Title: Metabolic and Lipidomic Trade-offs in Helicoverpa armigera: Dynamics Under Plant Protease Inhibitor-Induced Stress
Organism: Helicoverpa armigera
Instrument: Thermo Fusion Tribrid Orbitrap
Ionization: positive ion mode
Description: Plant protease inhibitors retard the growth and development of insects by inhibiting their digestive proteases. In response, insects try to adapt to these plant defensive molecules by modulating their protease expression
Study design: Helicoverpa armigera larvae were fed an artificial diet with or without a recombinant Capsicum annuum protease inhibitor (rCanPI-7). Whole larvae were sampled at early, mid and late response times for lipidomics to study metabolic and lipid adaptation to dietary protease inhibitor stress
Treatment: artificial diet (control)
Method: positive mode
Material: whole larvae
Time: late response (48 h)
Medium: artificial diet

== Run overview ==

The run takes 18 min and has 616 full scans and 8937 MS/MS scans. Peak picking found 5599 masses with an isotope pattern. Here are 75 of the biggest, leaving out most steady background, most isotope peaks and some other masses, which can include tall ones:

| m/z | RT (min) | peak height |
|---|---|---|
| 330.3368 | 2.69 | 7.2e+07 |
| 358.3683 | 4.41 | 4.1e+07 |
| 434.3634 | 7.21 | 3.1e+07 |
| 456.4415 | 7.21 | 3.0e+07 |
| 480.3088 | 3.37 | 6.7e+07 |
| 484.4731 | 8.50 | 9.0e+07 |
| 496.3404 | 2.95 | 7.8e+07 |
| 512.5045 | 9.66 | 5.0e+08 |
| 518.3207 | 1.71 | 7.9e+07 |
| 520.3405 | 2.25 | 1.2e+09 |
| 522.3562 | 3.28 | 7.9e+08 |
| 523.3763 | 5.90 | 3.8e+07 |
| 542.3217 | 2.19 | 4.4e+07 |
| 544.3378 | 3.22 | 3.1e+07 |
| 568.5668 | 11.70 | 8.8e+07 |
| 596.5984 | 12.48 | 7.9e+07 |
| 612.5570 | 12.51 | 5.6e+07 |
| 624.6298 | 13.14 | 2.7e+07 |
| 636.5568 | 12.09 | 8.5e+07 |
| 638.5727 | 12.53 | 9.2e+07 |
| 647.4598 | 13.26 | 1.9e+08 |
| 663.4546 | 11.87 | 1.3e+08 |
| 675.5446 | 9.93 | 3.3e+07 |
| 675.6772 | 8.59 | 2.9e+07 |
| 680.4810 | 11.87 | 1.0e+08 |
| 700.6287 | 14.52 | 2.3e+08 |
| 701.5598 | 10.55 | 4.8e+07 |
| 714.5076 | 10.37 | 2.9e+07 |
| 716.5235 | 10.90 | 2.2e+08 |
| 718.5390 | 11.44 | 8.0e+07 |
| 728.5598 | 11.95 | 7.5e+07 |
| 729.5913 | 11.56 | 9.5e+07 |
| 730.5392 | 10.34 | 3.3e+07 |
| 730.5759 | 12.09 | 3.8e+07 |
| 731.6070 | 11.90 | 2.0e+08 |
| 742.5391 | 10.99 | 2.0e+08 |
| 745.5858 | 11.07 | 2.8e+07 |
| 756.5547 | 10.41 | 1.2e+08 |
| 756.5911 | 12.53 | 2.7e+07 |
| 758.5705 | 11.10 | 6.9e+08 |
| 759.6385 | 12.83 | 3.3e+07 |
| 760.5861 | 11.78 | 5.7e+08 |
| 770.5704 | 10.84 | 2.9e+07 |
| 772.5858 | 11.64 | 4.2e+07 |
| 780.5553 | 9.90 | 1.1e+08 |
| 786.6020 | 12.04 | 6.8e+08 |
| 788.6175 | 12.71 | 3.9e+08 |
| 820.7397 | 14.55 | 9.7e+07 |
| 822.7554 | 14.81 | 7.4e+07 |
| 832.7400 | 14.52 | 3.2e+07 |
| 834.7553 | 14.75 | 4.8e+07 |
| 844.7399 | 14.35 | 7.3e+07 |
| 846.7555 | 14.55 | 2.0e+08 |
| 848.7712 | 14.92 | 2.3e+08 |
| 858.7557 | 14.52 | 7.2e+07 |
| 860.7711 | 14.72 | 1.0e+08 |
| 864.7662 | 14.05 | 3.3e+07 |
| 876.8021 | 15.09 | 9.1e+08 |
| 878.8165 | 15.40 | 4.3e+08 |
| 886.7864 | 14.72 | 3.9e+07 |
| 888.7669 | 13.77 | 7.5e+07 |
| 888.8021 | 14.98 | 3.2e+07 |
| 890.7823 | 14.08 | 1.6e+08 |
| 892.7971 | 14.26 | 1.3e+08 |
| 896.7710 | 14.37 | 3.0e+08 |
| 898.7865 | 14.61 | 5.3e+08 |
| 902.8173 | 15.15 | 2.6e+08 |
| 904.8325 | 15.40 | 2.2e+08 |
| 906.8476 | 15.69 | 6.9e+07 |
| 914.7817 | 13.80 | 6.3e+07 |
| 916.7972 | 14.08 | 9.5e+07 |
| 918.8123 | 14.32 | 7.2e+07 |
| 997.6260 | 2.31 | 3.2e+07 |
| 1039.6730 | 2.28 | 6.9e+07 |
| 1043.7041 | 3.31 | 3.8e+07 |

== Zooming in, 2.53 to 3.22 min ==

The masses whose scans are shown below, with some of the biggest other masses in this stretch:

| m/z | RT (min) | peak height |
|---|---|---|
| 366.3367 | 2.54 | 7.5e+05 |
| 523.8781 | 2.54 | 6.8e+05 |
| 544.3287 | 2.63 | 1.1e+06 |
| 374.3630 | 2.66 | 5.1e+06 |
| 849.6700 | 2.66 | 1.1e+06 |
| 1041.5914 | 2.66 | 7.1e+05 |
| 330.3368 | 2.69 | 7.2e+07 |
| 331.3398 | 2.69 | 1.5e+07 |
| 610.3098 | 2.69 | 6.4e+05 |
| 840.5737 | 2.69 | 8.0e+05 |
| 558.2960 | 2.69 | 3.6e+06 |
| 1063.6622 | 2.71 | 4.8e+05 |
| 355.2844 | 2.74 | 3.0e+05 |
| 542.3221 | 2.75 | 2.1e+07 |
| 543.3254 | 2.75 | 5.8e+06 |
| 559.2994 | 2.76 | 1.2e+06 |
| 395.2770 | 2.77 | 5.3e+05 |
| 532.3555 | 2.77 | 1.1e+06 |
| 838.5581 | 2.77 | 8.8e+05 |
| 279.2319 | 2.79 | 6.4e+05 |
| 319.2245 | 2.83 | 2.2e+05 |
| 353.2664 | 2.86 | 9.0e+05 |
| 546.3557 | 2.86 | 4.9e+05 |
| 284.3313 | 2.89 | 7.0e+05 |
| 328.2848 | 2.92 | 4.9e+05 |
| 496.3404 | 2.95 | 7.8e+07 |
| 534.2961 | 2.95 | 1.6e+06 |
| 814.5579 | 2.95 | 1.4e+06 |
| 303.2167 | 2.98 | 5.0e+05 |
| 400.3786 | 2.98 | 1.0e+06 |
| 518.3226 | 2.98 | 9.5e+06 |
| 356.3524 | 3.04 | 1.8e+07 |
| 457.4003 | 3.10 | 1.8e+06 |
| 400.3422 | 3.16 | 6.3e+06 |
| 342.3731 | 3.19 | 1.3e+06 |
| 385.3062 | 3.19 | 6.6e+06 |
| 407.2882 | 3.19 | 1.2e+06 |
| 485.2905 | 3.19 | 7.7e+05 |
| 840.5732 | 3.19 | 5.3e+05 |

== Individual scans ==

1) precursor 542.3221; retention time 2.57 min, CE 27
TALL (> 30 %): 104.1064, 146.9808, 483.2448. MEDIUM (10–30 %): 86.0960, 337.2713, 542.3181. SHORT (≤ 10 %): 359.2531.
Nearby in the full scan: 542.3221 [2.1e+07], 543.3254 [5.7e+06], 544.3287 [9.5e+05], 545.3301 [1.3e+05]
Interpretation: Ion C26H50NNaO7P+, likely [M+Na]+ of C26H50NO7P; structure open. Likely class: Glycerophospholipids.
Peak formulas, by exact mass: m/z 542.3181 C26H50NNaO7P+ precursor; m/z 483.2448 C23H41NaO7P+ (C3H9N lost); m/z 359.2531 C21H36NaO3+ (C5H14NO4P lost); m/z 337.2713 C21H37O3+; m/z 146.9808 C2H5NaO4P+; m/z 104.1064 C5H14NO+; m/z 86.0960 C5H12N+

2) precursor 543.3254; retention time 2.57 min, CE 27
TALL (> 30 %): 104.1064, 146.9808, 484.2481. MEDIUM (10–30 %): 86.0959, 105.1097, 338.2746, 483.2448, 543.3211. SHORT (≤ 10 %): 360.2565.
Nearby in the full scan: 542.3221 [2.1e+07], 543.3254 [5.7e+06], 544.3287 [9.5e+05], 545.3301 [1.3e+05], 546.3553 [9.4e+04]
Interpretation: Ion formula C26H50NNaO7P+; adduct and structure open. The selected precursor is its M+1 isotope peak.

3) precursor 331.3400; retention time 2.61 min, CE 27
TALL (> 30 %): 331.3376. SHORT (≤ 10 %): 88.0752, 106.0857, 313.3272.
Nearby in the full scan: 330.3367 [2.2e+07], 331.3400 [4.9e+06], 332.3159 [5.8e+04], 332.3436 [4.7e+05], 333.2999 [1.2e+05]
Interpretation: Ion formula C20H44NO2+; adduct and structure open. The selected precursor is its M+1 isotope peak.

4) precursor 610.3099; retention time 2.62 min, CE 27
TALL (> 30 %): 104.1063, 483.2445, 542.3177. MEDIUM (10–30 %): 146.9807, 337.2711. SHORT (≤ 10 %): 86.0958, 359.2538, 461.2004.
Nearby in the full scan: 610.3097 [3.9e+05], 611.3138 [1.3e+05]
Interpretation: Small ions: 104.1063 C5H14NO+, 86.0958 C5H12N+. Often a marker: 104.1063 (choline); isomers are possible.

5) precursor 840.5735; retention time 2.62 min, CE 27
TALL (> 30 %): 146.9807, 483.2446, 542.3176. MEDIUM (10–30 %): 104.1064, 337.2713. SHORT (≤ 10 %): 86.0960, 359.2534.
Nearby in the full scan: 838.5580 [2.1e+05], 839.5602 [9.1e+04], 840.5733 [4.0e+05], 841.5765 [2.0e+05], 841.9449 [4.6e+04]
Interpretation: Small ions: 104.1064 C5H14NO+, 86.0960 C5H12N+. Often a marker: 104.1064 (choline); isomers are possible.

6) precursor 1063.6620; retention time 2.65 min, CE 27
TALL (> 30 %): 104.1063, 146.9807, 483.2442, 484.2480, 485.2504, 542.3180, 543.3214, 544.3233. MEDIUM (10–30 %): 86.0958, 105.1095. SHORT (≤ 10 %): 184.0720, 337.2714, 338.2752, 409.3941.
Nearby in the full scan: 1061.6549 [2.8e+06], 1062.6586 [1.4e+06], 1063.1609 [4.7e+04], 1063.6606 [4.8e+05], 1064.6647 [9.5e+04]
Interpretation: Ion formula probably C52H100N2NaO14P2+. The selected precursor is its M+2 isotope peak.

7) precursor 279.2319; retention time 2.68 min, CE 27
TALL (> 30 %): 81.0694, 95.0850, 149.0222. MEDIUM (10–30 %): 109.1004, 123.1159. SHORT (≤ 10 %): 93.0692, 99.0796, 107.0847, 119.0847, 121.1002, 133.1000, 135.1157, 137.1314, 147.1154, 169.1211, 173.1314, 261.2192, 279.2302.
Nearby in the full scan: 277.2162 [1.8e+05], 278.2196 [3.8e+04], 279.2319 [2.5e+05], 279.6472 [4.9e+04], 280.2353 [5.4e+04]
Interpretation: Ion formula C18H31O2+; adduct and structure open. Likely class: Fatty Acyls. Possibly formed in the source.
Peak formulas, by exact mass: m/z 279.2302 C18H31O2+ precursor; m/z 261.2192 C18H29O+ (H2O lost); m/z 169.1211 C10H17O2+ (C8H14 lost); m/z 147.1154 C11H15+ (C7H16O2 lost); m/z 137.1314 C10H17+ (C8H14O2 lost); m/z 135.1157 C10H15+ (C8H16O2 lost); m/z 133.1000 C10H13+ (C8H18O2 lost); m/z 123.1159 C9H15+ (C9H16O2 lost); m/z 121.1002 C9H13+ (C9H18O2 lost); m/z 119.0847 C9H11+ (C9H20O2 lost); m/z 109.1004 C8H13+ (C10H18O2 lost); m/z 107.0847 C8H11+ (C10H20O2 lost); m/z 99.0796 C6H11O+ (C12H20O lost); m/z 95.0850 C7H11+ (C11H20O2 lost); m/z 93.0692 C7H9+ (C11H22O2 lost); m/z 81.0694 C6H9+ (C12H22O2 lost)

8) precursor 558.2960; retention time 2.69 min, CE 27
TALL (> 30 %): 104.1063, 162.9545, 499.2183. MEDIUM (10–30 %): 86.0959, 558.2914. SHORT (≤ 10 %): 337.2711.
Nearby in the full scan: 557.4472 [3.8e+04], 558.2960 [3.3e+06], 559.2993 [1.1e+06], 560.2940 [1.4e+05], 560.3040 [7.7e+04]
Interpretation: Likely the lipid LPC 18:2 (C26H50NO7P, [M+K]+).
Peak formulas, by exact mass: m/z 558.2914 C26H50KNO7P+ precursor; m/z 499.2183 C23H41KO7P+ (C3H9N lost); m/z 337.2711 C21H37O3+; m/z 162.9545 C2H5KO4P+; m/z 104.1063 C5H14NO+; m/z 86.0959 C5H12N+

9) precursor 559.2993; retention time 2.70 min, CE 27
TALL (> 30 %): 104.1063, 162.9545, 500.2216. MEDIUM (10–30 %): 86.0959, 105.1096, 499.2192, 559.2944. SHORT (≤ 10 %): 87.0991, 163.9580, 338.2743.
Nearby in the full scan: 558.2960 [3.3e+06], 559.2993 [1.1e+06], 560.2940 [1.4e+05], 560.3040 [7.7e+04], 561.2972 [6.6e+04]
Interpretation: Likely the lipid LPC 18:2 (C26H50NO7P, [M+K]+). The selected precursor is its M+1 isotope peak.

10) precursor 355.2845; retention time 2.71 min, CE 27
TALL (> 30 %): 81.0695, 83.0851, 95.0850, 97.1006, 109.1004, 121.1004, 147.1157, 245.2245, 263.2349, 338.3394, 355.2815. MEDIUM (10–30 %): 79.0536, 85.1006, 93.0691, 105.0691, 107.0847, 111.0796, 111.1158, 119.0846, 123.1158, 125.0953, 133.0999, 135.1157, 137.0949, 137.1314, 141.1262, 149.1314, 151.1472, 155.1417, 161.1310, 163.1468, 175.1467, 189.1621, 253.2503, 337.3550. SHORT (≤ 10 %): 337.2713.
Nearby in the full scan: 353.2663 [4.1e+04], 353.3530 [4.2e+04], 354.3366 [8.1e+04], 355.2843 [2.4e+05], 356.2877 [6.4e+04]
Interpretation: C21H38O4, [M+H]+: MG 18:2 or an isomer (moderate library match). (monoacylglycerol).
Peak formulas, by exact mass: m/z 355.2815 C21H39O4+ precursor; m/z 337.2713 C21H37O3+ (H2O lost); m/z 263.2349 C18H31O+ (C3H8O3 lost); m/z 245.2245 C18H29+; m/z 189.1621 C14H21+; m/z 175.1467 C13H19+; m/z 163.1468 C12H19+ (C9H20O4 lost); m/z 161.1310 C12H17+; m/z 151.1472 C11H19+; m/z 149.1314 C11H17+; m/z 147.1157 C11H15+; m/z 137.1314 C10H17+; m/z 135.1157 C10H15+; m/z 133.0999 C10H13+; m/z 123.1158 C9H15+; m/z 121.1004 C9H13+; m/z 119.0846 C9H11+; m/z 111.1158 C8H15+; m/z 111.0796 C7H11O+; m/z 109.1004 C8H13+; m/z 107.0847 C8H11+; m/z 105.0691 C8H9+; m/z 97.1006 C7H13+; m/z 95.0850 C7H11+; m/z 93.0691 C7H9+; m/z 85.1006 C6H13+; m/z 83.0851 C6H11+; m/z 81.0695 C6H9+; m/z 79.0536 C6H7+

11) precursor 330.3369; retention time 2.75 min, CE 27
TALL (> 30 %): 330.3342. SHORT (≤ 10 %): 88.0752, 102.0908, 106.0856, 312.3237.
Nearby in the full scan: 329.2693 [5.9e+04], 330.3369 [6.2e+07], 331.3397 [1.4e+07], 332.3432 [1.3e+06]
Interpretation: Ion formula C20H44NO2+; adduct and structure open.
Peak formulas, by exact mass: m/z 330.3342 C20H44NO2+ precursor; m/z 312.3237 C20H42NO+ (H2O lost)

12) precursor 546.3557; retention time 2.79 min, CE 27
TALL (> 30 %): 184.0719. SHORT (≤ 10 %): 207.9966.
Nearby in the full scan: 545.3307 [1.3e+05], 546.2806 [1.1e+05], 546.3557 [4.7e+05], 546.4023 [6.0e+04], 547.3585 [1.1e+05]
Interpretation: lysophosphatidylcholine; LPC 20:3; C28H52NO7P; [M+H]+.
Peak formulas, by exact mass: m/z 184.0719 C5H15NO4P+

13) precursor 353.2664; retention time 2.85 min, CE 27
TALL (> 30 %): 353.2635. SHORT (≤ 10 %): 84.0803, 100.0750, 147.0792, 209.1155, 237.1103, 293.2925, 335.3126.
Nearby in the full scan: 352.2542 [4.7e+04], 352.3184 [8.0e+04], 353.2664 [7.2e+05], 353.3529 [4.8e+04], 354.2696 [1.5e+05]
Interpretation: Small ions: 100.0750 C5H10NO+, 84.0803 C5H10N+. Often a marker: 84.0803 (lysine or pipecolate immonium); isomers are possible.

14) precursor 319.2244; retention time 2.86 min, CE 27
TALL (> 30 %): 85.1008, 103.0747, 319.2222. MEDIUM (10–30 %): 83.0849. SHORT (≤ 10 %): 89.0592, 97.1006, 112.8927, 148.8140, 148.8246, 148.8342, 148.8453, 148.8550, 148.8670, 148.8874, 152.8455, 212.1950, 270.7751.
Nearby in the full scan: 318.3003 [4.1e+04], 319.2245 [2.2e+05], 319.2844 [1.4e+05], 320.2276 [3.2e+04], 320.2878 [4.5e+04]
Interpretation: Ion formula C18H32NaO3+; adduct and structure open. Another ion of the same compound would help confirm this.
Peak formulas, by exact mass: m/z 319.2222 C18H32NaO3+ precursor; m/z 103.0747 C5H11O2+; m/z 97.1006 C7H13+; m/z 85.1008 C6H13+; m/z 83.0849 C6H11+

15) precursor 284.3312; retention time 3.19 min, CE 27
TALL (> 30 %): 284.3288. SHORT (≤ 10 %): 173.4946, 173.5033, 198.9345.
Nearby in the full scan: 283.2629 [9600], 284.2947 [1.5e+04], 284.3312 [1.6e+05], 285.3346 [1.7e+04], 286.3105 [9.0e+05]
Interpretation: Ion formula C19H42N+; adduct and structure open. A better scan would help confirm this.

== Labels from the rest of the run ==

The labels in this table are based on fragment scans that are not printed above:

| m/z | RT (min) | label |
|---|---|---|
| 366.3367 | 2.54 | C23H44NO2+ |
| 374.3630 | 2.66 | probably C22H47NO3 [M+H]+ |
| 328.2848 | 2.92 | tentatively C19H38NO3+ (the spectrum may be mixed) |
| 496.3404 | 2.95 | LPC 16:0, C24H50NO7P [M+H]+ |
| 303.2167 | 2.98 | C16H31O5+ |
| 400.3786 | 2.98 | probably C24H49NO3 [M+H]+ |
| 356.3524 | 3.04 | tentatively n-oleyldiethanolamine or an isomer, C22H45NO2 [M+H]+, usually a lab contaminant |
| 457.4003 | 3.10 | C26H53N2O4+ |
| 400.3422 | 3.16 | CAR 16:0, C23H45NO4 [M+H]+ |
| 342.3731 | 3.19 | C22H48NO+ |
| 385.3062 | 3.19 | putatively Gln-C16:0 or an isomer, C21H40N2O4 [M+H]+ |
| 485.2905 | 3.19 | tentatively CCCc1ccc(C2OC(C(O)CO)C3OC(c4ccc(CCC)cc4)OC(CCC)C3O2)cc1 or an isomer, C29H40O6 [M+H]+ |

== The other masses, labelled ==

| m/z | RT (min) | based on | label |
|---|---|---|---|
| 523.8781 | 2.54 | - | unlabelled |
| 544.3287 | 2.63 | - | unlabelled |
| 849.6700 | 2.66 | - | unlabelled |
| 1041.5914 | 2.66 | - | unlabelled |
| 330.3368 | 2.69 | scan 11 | C20H44NO2+ |
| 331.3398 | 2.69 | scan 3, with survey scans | probably an isotope peak of 330.3368 |
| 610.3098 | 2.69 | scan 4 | unlabelled |
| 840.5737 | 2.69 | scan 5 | unlabelled |
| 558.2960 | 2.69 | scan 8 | likely LPC 18:2, C26H50NO7P [M+K]+ |
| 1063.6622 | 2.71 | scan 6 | perhaps an isotope peak of C52H100N2NaO14P2+ |
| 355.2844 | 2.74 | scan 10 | tentatively MG 18:2 or an isomer, C21H38O4 [M+H]+ |
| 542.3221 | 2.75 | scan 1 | probably C26H50NO7P [M+Na]+ |
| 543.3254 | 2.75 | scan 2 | perhaps an isotope peak of C26H50NNaO7P+ |
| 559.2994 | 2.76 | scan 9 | perhaps an isotope peak of C26H50KNO7P+ |
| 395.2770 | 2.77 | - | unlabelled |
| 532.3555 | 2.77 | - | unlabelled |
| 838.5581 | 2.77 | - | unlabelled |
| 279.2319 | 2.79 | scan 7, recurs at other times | C18H31O2+ (perhaps background, or a peak's tail) |
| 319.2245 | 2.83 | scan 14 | probably C18H32NaO3+ |
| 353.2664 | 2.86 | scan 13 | unlabelled |
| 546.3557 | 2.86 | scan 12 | LPC 20:3, C28H52NO7P [M+H]+ |
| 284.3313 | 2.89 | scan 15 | probably C19H42N+ |
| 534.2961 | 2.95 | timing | probably [M+K]+ of the molecule that gives 496.3404 (LPC 16:0) |
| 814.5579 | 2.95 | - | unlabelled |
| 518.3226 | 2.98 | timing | probably [M+Na]+ of the molecule that gives 496.3404 (LPC 16:0) |
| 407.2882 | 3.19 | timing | probably [M+Na]+ of the molecule that gives 385.3062 (putatively Gln-C16:0 or an isomer) |
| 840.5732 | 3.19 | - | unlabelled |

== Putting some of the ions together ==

- At 2.95 min, 3 masses probably come from one molecule, LPC 16:0 (C24H50NO7P): 496.3404 [M+H]+, 518.3226 [M+Na]+ and 534.2961 [M+K]+.
- At 3.19 min, 2 masses probably come from one molecule, putatively Gln-C16:0 or an isomer (C21H40N2O4): 385.3062 [M+H]+ and 407.2882 [M+Na]+.